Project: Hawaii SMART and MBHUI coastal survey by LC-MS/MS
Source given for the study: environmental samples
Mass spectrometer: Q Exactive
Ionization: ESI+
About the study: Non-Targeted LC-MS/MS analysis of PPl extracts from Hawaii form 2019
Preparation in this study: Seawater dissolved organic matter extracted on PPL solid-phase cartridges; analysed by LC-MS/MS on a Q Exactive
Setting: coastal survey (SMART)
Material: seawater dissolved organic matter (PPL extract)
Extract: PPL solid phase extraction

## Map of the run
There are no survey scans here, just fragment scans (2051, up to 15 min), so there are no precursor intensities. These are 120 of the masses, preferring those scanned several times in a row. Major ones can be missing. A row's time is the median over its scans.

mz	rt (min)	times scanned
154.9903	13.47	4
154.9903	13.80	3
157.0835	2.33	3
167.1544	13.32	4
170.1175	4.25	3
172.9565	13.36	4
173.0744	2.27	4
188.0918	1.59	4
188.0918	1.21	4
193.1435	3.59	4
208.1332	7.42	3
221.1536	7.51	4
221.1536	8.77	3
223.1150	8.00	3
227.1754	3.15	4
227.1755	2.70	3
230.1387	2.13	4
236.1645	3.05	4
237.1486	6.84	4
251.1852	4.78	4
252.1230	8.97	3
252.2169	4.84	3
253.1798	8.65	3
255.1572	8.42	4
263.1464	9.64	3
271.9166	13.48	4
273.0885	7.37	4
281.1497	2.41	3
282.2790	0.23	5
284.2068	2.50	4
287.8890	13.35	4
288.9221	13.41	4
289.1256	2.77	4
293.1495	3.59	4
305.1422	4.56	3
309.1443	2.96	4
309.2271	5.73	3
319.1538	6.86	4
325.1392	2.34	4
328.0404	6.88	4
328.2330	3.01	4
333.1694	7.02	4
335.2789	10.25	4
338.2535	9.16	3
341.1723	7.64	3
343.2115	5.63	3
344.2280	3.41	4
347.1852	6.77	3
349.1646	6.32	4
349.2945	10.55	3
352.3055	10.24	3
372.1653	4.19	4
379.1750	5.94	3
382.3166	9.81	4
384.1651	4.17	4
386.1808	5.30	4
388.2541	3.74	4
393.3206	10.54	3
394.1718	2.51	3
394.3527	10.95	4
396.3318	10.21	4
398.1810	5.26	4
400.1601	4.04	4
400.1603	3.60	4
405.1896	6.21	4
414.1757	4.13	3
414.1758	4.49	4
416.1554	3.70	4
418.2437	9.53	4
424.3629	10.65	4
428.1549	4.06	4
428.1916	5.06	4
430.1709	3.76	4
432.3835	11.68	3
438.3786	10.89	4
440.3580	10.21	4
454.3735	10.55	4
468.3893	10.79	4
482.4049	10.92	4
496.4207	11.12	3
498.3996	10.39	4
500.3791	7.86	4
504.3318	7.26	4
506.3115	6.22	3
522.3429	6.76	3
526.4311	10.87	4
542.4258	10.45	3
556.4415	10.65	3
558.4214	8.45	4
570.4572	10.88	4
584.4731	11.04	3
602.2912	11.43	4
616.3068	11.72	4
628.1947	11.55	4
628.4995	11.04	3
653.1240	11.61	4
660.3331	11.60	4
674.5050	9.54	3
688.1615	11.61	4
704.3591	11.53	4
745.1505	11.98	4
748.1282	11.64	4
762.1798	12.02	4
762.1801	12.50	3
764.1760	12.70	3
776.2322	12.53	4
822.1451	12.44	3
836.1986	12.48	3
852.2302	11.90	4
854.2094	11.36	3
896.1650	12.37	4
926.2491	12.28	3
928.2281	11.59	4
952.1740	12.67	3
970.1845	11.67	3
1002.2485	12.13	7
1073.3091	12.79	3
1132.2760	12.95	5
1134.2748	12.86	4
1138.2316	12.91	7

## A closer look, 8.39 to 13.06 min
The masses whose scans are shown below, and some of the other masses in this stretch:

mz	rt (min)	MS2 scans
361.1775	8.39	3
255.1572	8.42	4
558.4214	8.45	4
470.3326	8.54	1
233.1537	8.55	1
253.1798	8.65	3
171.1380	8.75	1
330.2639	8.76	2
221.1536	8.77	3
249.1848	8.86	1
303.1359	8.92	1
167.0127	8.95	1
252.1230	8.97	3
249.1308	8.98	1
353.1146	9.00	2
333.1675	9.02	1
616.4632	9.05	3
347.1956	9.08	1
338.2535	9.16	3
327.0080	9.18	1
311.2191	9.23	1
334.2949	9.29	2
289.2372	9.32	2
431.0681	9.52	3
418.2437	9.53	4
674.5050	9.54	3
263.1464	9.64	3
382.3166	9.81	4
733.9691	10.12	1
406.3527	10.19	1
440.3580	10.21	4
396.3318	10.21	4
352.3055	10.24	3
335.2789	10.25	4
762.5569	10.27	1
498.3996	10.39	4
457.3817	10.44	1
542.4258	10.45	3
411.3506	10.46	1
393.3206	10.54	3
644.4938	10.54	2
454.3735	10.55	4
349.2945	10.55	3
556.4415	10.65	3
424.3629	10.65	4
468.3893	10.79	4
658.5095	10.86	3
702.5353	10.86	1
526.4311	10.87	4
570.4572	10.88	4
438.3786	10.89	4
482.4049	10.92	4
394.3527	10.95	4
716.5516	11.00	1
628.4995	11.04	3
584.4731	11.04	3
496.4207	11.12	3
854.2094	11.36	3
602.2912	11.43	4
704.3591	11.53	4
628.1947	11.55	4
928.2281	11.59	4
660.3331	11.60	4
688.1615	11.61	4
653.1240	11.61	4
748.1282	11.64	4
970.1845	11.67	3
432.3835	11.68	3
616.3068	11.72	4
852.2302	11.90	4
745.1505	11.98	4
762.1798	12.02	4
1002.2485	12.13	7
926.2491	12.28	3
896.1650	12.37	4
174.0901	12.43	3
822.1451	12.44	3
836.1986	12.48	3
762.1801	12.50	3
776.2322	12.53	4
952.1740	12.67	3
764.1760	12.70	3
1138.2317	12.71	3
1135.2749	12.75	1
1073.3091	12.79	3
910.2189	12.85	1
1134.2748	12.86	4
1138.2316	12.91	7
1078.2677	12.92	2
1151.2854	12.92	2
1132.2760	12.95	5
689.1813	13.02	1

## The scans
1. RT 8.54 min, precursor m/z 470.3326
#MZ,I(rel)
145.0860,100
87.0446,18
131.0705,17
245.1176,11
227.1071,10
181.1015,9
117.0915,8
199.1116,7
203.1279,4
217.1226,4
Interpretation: Tentative composition C22H48NO9+.
Fragment ions: 87.0446 = C4H7O2+; 117.0915 = C6H13O2+; 131.0705 = C6H11O3+; 145.0860 = C7H13O3+; 181.1015 = C14H13+; 199.1116 = C14H15O+; 203.1279 = C10H19O4+; 217.1226 = C14H17O2+; 227.1071 = C15H15O2+; 245.1176 = C15H17O3+

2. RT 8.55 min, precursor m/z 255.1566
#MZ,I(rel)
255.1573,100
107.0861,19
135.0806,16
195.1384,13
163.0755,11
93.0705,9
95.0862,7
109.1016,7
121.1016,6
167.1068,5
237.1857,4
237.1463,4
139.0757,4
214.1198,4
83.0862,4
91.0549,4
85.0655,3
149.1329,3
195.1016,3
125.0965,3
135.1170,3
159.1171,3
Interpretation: Ion C12H24NaO4+, likely [M+Na]+ of C12H24O4; structure open.
Fragment ions: 83.0862 = C6H11+; 85.0655 = C5H9O+; 91.0549 = C7H7+; 93.0705 = C7H9+; 95.0862 = C7H11+; 107.0861 = C8H11+; 109.1016 = C8H13+; 121.1016 = C9H13+; 125.0965 = C8H13O+; 135.0806 = C9H11O+; 135.1170 = C10H15+; 139.0757 = C8H11O2+; 149.1329 = C11H17+; 159.1171 = C12H15+; 167.1068 = C10H15O2+; 195.1384 = C12H19O2+; 237.1463 = C12H22NaO3+; 255.1573 = C12H24NaO4+ (precursor)

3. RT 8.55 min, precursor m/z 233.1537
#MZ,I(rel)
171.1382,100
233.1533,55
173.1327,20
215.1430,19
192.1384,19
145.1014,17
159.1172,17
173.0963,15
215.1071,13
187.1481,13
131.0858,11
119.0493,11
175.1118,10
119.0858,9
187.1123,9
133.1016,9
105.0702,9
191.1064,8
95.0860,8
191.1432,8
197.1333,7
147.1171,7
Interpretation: Ion formula C15H21O2+; adduct and structure open.
Fragment ions: 95.0860 = C7H11+; 105.0702 = C8H9+; 119.0493 = C8H7O+; 119.0858 = C9H11+; 131.0858 = C10H11+; 133.1016 = C10H13+; 145.1014 = C11H13+; 147.1171 = C11H15+; 159.1172 = C12H15+; 173.0963 = C12H13O+; 173.1327 = C13H17+; 175.1118 = C12H15O+; 187.1123 = C13H15O+; 187.1481 = C14H19+; 191.1064 = C12H15O2+; 191.1432 = C13H19O+; 197.1333 = C15H17+; 215.1430 = C15H19O+; 233.1533 = C15H21O2+ (precursor)

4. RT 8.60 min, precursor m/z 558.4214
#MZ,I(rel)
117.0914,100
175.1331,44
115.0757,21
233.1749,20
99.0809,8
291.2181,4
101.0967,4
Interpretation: [M+NH4]+ of C27H56O10; best candidate, uncertain: PPG (9), CC(O)COC(C)COC(C)COC(C)COC(C)COC(C)COC(C)COC(C)COC(C)CO.
Chance of each structure for C27H56O10 [M+NH4]+: PPG (9), CC(O)COC(C)COC(C)COC(C)COC(C)COC(C)COC(C)COC(C)COC(C)CO 0.67; something else 0.33
Fragment ions: 99.0809 = C6H11O+; 101.0967 = C6H13O+; 115.0757 = C6H11O2+; 117.0914 = C6H13O2+; 175.1331 = C9H19O3+; 233.1749 = C12H25O4+; 291.2181 = C15H31O5+

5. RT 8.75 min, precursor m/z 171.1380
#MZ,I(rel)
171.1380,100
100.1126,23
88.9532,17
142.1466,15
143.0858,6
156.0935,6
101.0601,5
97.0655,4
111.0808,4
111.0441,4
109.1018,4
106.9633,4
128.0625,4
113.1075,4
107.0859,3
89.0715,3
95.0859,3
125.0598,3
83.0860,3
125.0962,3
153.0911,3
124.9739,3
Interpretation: Ion C10H19O2+, likely [M+H]+ of C10H18O2; structure open.

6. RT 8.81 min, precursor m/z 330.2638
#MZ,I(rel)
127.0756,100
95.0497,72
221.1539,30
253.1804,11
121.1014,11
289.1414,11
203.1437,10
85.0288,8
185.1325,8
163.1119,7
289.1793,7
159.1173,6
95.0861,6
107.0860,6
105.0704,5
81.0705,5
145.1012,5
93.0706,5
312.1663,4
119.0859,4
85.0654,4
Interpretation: Ion C18H36NO4+, likely [M+NH4]+ of C18H32O4; structure open.
Fragment ions: 81.0705 = C6H9+; 85.0288 = C4H5O2+; 85.0654 = C5H9O+; 93.0706 = C7H9+; 95.0497 = C6H7O+; 95.0861 = C7H11+; 105.0704 = C8H9+; 107.0860 = C8H11+; 119.0859 = C9H11+; 121.1014 = C9H13+; 127.0756 = C7H11O2+; 145.1012 = C11H13+; 159.1173 = C12H15+; 163.1119 = C11H15O+; 253.1804 = C15H25O3+

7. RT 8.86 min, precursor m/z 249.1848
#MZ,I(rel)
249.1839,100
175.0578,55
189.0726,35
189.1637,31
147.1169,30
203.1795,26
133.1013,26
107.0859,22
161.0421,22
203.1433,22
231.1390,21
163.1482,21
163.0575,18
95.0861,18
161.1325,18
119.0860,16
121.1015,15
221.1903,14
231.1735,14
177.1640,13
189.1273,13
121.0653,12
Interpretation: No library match. No confident formula. Neutral losses: CO to 221.1903, CH2O2 to 203.1795, C2H6O to 203.1433, C2H4O2 to 189.1637. Fragments with one fitting formula: 163.1482 C12H19+, 161.1325 C12H17+, 147.1169 C11H15+, 133.1013 C10H13+, 121.1015 C9H13+, 121.0653 C8H9O+, 119.0860 C9H11+, 107.0859 C8H11+, 95.0861 C7H11+.

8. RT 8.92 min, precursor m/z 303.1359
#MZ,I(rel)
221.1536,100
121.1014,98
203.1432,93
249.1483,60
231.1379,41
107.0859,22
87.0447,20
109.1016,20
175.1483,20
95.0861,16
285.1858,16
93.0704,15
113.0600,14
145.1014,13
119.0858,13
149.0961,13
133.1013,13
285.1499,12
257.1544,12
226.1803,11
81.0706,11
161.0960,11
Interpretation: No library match. Ranked ion formulas (unconfirmed): C15H24ClO4+ 0.34. Fragments with one fitting formula: 149.0961 C10H13O+, 145.1014 C11H13+, 133.1013 C10H13+, 121.1014 C9H13+, 119.0858 C9H11+, 113.0600 C6H9O2+, 109.1016 C8H13+, 107.0859 C8H11+, 95.0861 C7H11+, 93.0704 C7H9+, 87.0447 C4H7O2+, 81.0706 C6H9+.

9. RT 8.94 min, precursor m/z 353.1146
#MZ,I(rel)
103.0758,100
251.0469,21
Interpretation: Ion C17H22O6P+, likely [M+H]+ of C17H21O6P; structure open.
Chance of each structure for C17H21O6P [M+H]+: COCCOCCOP(=O)(Oc1ccccc1)Oc1ccccc1 (in silico) 0.18; something else 0.82
Fragment ions: 103.0758 = C5H11O2+; 251.0469 = C12H12O4P+

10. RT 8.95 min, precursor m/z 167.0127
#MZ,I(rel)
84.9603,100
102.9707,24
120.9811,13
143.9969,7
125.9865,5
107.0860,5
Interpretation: Reads as inorganic or metal-containing ion.

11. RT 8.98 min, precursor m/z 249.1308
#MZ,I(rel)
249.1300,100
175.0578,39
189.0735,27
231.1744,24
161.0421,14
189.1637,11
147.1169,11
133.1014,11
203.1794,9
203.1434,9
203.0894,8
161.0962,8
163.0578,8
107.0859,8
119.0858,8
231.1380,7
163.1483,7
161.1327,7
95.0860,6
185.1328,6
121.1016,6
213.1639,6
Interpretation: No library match. No confident formula. Neutral losses: C2H6O to 203.0894. Fragments with one fitting formula: 163.1483 C12H19+, 161.1327 C12H17+, 161.0962 C11H13O+, 147.1169 C11H15+, 133.1014 C10H13+, 121.1016 C9H13+, 119.0858 C9H11+, 107.0859 C8H11+, 95.0860 C7H11+.

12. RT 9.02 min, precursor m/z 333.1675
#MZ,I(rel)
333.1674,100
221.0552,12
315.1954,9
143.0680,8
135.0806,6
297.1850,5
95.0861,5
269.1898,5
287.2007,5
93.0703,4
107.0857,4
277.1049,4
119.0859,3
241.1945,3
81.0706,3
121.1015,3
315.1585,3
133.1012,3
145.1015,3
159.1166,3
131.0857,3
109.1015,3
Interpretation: Ion C17H26NaO5+, likely [M+Na]+ of C17H26O5; structure open. Another ion of the same compound would help confirm this.
Fragment ions: 81.0706 = C6H9+; 93.0703 = C7H9+; 95.0861 = C7H11+; 107.0857 = C8H11+; 109.1015 = C8H13+; 119.0859 = C9H11+; 121.1015 = C9H13+; 131.0857 = C10H11+; 133.1012 = C10H13+; 135.0806 = C9H11O+; 143.0680 = C5H12NaO3+; 145.1015 = C11H13+; 159.1166 = C12H15+; 277.1049 = C13H18NaO5+; 315.1585 = C17H24NaO4+; 333.1674 = C17H26NaO5+ (precursor)

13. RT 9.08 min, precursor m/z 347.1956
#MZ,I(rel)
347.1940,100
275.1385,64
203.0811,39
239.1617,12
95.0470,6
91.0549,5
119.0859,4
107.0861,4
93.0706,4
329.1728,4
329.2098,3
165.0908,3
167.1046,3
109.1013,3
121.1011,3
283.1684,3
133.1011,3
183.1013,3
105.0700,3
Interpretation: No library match. Ranked ion formulas (unconfirmed): C15H33NaO5P+ 0.14. Fragments with one fitting formula: 119.0859 C9H11+, 107.0861 C8H11+, 93.0706 C7H9+, 91.0549 C7H7+.

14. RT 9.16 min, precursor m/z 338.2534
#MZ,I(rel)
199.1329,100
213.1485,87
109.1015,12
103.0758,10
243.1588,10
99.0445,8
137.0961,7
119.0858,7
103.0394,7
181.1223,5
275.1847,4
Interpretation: Ion C16H36NO6+, likely [M+NH4]+ of C16H32O6; structure open. Much of the strong signal is not assigned to this ion.

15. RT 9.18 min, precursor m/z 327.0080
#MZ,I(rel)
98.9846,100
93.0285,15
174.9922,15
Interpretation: Tentative composition C9H19Cl3O4P+.

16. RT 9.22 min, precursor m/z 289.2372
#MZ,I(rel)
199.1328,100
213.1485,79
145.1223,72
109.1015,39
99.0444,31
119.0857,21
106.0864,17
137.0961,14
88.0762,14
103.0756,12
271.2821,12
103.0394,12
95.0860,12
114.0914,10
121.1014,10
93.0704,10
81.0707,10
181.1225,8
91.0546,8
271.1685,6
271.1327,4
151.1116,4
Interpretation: Tentative composition C16H33O4+.

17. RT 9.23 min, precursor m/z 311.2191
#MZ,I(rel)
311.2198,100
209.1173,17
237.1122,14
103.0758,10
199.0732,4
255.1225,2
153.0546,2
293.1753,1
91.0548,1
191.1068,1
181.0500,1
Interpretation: Tentative composition C16H32NaO4+. Another ion of the same compound would help confirm this.

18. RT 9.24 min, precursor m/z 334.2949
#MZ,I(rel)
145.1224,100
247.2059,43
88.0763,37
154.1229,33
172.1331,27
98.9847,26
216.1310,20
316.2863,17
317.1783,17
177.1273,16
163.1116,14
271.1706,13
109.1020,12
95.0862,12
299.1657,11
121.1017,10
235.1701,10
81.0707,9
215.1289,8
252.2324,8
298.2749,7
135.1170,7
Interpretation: Tentative composition C18H40NO4+.
Fragment ions: 81.0707 = C6H9+; 95.0862 = C7H11+; 109.1020 = C8H13+; 121.1017 = C9H13+; 135.1170 = C10H15+; 145.1224 = C8H17O2+; 154.1229 = C9H16NO+; 163.1116 = C11H15O+; 172.1331 = C9H18NO2+; 177.1273 = C12H17O+; 252.2324 = C16H30NO+; 298.2749 = C18H36NO2+; 316.2863 = C18H38NO3+

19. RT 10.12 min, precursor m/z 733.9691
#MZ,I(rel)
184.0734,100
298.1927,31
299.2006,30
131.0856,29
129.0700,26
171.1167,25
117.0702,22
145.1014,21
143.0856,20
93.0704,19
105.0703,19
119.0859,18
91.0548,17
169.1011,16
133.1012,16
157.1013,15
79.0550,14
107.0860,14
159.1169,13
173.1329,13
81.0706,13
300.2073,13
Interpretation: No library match. No confident formula. Fragments with one fitting formula: 173.1329 C13H17+, 159.1169 C12H15+, 157.1013 C12H13+, 145.1014 C11H13+, 143.0856 C11H11+, 133.1012 C10H13+, 131.0856 C10H11+, 129.0700 C10H9+, 119.0859 C9H11+, 117.0702 C9H9+, 107.0860 C8H11+, 105.0703 C8H9+, 93.0704 C7H9+, 91.0548 C7H7+, 81.0706 C6H9+, 79.0550 C6H7+.

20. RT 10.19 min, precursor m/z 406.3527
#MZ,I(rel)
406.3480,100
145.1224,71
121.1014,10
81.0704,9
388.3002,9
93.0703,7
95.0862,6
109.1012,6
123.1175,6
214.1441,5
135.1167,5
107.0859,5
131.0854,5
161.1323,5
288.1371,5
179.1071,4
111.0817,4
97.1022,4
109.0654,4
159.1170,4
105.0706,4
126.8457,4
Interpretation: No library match. Ranked ion formulas (unconfirmed): C22H48NO5+ 0.75. Under C22H48NO5+: assigned ions: 214.1441 C11H20NO3+, 179.1071 C11H15O2+, 161.1323 C12H17+, 159.1170 C12H15+, 145.1224 C8H17O2+, 135.1167 C10H15+, 131.0854 C10H11+, 123.1175 C9H15+, 121.1014 C9H13+, 111.0817 C7H11O+, 109.1012 C8H13+, 109.0654 C7H9O+, 107.0859 C8H11+, 105.0706 C8H9+, 97.1022 C7H13+, 95.0862 C7H11+, 93.0703 C7H9+, 81.0704 C6H9+.

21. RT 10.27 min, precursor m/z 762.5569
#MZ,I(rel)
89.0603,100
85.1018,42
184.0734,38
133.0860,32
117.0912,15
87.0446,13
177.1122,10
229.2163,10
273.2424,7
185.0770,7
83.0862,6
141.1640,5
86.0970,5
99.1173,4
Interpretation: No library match. No confident formula. Fragments with one fitting formula: 133.0860 C6H13O3+, 117.0912 C6H13O2+, 89.0603 C4H9O2+, 87.0446 C4H7O2+, 85.1018 C6H13+, 83.0862 C6H11+.

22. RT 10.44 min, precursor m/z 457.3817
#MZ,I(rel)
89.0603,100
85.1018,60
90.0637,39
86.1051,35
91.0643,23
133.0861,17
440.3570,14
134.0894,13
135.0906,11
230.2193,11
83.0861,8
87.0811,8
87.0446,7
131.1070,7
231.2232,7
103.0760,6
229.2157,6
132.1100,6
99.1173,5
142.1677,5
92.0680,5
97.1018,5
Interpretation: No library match. No confident formula. Neutral losses: NH3 to 440.3570. Fragments with one fitting formula: 133.0861 C6H13O3+, 131.1070 C7H15O2+, 103.0760 C5H11O2+, 99.1173 C7H15+, 89.0603 C4H9O2+, 87.0811 C5H11O+, 87.0446 C4H7O2+, 85.1018 C6H13+, 83.0861 C6H11+.

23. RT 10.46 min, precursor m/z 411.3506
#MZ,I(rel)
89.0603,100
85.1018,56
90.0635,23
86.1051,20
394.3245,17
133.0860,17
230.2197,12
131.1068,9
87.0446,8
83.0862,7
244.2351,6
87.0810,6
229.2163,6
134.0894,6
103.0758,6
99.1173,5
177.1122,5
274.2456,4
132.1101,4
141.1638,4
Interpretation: Ion C21H48NO6+, likely [M+NH4]+ of C21H44O6; structure open. The selected precursor is its M+1 isotope peak.

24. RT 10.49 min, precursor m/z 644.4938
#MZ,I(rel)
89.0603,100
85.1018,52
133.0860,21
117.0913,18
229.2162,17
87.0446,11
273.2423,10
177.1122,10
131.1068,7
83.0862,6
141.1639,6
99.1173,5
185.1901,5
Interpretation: [M+NH4]+ of C32H66O11; a weak lead is CCCCCCCCCCCCOCCOCCOCCOCCOCCOCCOCCOCCOCCOCCO or something close to it. Class: Organooxygen compounds.
Fragment ions: 83.0862 = C6H11+; 85.1018 = C6H13+; 87.0446 = C4H7O2+; 89.0603 = C4H9O2+; 99.1173 = C7H15+; 117.0913 = C6H13O2+; 131.1068 = C7H15O2+; 133.0860 = C6H13O3+; 141.1639 = C10H21+; 177.1122 = C8H17O4+; 185.1901 = C12H25O+; 229.2162 = C14H29O2+; 273.2423 = C16H33O3+

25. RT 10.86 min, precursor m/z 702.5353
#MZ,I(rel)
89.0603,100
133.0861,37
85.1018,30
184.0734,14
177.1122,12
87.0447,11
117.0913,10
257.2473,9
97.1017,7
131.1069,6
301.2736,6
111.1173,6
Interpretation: Ion C35H76NO12+, likely [M+NH4]+ of C35H72O12; structure open.
Fragment ions: 85.1018 = C6H13+; 87.0447 = C4H7O2+; 89.0603 = C4H9O2+; 97.1017 = C7H13+; 111.1173 = C8H15+; 117.0913 = C6H13O2+; 131.1069 = C7H15O2+; 133.0861 = C6H13O3+; 177.1122 = C8H17O4+; 257.2473 = C16H33O2+

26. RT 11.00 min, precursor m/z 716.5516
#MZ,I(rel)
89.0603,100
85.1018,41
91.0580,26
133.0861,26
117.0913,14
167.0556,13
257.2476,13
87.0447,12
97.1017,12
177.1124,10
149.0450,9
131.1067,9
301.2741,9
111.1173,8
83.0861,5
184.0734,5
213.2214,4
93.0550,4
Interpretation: [M+NH4]+ of C36H74O12; a weak lead is CCCCCCCCCCCCCCOCCOCCOCCOCCOCCOCCOCCOCCOCCOCCOCCO or something close to it.
Fragment ions: 83.0861 = C6H11+; 85.1018 = C6H13+; 87.0447 = C4H7O2+; 89.0603 = C4H9O2+; 93.0550 = C3H9O3+; 97.1017 = C7H13+; 111.1173 = C8H15+; 117.0913 = C6H13O2+; 131.1067 = C7H15O2+; 133.0861 = C6H13O3+; 149.0450 = C5H9O5+; 167.0556 = C5H11O6+; 177.1124 = C8H17O4+; 213.2214 = C14H29O+; 257.2476 = C16H33O2+; 301.2741 = C18H37O3+

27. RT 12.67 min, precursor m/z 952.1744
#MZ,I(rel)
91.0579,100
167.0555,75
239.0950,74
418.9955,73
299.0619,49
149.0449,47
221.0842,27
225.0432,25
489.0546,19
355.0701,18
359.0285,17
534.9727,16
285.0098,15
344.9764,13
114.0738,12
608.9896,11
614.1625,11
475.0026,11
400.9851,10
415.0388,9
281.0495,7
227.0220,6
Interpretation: Reads as siloxane background ion.

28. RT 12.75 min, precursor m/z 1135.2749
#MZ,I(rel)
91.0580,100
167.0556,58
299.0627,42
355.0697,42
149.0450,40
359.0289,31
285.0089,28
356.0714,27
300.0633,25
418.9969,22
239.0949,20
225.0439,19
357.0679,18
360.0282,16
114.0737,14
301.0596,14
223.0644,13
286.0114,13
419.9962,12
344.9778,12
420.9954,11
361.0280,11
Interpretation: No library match. No confident formula. Fragments with one fitting formula: 149.0450 C5H9O5+.

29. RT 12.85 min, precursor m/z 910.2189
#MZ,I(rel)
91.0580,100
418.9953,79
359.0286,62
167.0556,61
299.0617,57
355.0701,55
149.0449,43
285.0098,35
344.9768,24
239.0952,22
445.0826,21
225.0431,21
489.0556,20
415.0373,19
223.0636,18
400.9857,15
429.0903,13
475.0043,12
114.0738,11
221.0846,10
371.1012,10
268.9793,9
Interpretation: Reads as siloxane background ion.

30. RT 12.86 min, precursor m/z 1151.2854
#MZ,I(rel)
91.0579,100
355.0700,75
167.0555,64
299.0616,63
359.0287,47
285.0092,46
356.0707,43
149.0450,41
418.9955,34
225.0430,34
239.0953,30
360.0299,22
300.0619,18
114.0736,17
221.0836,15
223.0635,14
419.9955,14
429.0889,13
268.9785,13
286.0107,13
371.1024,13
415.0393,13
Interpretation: Reads as siloxane background ion.

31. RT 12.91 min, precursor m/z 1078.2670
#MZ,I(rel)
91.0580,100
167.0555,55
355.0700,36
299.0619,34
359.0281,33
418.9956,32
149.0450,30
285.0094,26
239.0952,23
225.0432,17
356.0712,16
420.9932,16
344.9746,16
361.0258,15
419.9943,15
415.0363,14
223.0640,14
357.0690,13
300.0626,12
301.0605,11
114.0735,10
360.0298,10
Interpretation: Reads as siloxane background ion.

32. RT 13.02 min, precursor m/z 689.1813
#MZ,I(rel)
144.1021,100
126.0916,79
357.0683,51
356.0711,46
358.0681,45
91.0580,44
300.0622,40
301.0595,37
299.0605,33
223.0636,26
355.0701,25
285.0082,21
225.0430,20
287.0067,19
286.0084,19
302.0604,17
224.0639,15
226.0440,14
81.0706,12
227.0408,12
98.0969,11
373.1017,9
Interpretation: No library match. No confident formula. Fragments with one fitting formula: 144.1021 C7H14NO2+, 126.0916 C7H12NO+, 98.0969 C6H12N+, 81.0706 C6H9+.

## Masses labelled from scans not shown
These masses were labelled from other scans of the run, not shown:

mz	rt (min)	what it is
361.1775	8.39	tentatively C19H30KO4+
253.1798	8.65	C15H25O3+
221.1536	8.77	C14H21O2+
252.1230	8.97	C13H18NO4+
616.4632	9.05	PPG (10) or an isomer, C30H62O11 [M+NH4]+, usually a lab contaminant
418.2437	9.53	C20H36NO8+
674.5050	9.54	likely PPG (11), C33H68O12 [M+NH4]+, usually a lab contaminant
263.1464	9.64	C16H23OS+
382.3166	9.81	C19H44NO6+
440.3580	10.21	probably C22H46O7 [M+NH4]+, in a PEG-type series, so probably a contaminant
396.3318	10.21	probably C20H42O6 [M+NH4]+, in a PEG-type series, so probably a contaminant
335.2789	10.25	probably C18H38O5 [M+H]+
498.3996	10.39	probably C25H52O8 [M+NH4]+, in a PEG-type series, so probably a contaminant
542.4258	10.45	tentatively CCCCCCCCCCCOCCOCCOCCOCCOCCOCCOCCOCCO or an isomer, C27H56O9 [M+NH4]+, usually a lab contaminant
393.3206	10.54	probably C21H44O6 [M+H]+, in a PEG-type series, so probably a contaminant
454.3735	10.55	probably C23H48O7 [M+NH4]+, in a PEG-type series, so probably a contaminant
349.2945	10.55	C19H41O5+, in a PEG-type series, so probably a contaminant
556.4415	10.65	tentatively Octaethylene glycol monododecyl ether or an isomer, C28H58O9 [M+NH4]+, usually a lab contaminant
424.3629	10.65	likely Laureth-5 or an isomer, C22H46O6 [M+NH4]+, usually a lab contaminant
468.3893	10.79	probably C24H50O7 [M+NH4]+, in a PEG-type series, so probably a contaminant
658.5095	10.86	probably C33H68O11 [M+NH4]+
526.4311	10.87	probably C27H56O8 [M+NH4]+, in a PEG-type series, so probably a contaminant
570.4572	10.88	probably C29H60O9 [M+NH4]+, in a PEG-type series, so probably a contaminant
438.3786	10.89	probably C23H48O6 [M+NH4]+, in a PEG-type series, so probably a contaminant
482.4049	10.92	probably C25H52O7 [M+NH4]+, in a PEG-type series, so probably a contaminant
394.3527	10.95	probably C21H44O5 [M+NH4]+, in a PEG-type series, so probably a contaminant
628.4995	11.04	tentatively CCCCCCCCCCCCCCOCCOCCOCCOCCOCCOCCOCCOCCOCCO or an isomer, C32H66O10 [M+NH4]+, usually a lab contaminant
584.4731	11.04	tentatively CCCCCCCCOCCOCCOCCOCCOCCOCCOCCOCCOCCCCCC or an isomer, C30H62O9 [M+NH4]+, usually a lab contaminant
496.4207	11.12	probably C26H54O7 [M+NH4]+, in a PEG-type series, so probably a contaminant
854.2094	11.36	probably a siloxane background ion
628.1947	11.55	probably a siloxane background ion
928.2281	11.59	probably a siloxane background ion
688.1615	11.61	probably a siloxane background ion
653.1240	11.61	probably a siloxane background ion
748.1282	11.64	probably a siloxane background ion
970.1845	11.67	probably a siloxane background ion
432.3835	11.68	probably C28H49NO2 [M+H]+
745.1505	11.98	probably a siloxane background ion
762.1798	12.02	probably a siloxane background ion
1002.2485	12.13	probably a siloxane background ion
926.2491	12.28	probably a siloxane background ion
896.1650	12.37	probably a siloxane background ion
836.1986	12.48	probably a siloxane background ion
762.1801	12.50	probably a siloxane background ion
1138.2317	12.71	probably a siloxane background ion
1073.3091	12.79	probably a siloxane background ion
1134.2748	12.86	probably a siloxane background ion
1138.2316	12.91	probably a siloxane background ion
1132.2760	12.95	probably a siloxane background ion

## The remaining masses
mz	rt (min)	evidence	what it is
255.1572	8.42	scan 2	probably C12H24O4 [M+Na]+
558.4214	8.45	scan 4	tentatively PPG (9), C27H56O10 [M+NH4]+, usually a lab contaminant
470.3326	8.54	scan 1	tentatively C22H48NO9+
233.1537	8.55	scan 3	C15H21O2+
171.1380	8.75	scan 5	probably C10H18O2 [M+H]+
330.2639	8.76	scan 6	probably C18H32O4 [M+NH4]+
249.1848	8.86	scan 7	not assigned
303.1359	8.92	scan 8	not assigned
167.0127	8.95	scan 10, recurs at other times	probably an inorganic or metal-containing ion (perhaps background, or a peak's tail)
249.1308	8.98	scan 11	not assigned
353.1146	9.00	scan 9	probably C17H21O6P [M+H]+
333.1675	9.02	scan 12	probably C17H26O5 [M+Na]+
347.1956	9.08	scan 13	not assigned
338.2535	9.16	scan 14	probably C16H32O6 [M+NH4]+ (the spectrum may be mixed)
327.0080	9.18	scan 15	tentatively C9H19Cl3O4P+
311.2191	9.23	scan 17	tentatively C16H32NaO4+
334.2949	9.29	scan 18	tentatively C18H40NO4+
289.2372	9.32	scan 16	tentatively C16H33O4+
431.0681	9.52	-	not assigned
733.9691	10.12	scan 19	not assigned
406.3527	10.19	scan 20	not assigned
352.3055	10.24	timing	probably [M+NH4]+ of the molecule that gives 335.2789 (C18H38O5)
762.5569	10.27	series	probably a PEG-type polymer or detergent, in a series with steps of C2H4O
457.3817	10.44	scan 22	not assigned
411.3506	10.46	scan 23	perhaps an isotope peak of C21H48NO6+
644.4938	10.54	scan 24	tentatively CCCCCCCCCCCCOCCOCCOCCOCCOCCOCCOCCOCCOCCOCCO or an isomer, C32H66O11 [M+NH4]+, usually a lab contaminant
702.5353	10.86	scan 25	probably C35H72O12 [M+NH4]+
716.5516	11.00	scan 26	tentatively CCCCCCCCCCCCCCOCCOCCOCCOCCOCCOCCOCCOCCOCCOCCOCCO or an isomer, C36H74O12 [M+NH4]+, usually a lab contaminant
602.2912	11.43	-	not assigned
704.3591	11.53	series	probably a PEG-type polymer or detergent, in a series with steps of C2H4O
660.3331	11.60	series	probably a PEG-type polymer or detergent, in a series with steps of C2H4O
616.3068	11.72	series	probably a PEG-type polymer or detergent, in a series with steps of C2H4O
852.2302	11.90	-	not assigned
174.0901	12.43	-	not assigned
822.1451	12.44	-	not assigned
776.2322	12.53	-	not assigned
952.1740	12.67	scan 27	probably a siloxane background ion
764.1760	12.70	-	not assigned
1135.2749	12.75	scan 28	not assigned
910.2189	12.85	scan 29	probably a siloxane background ion
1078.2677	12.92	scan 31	probably a siloxane background ion
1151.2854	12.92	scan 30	probably a siloxane background ion
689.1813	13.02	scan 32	not assigned

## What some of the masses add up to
- At 10.25 min, 2 masses probably come from one molecule, C18H38O5: 335.2789 [M+H]+ and 352.3055 [M+NH4]+.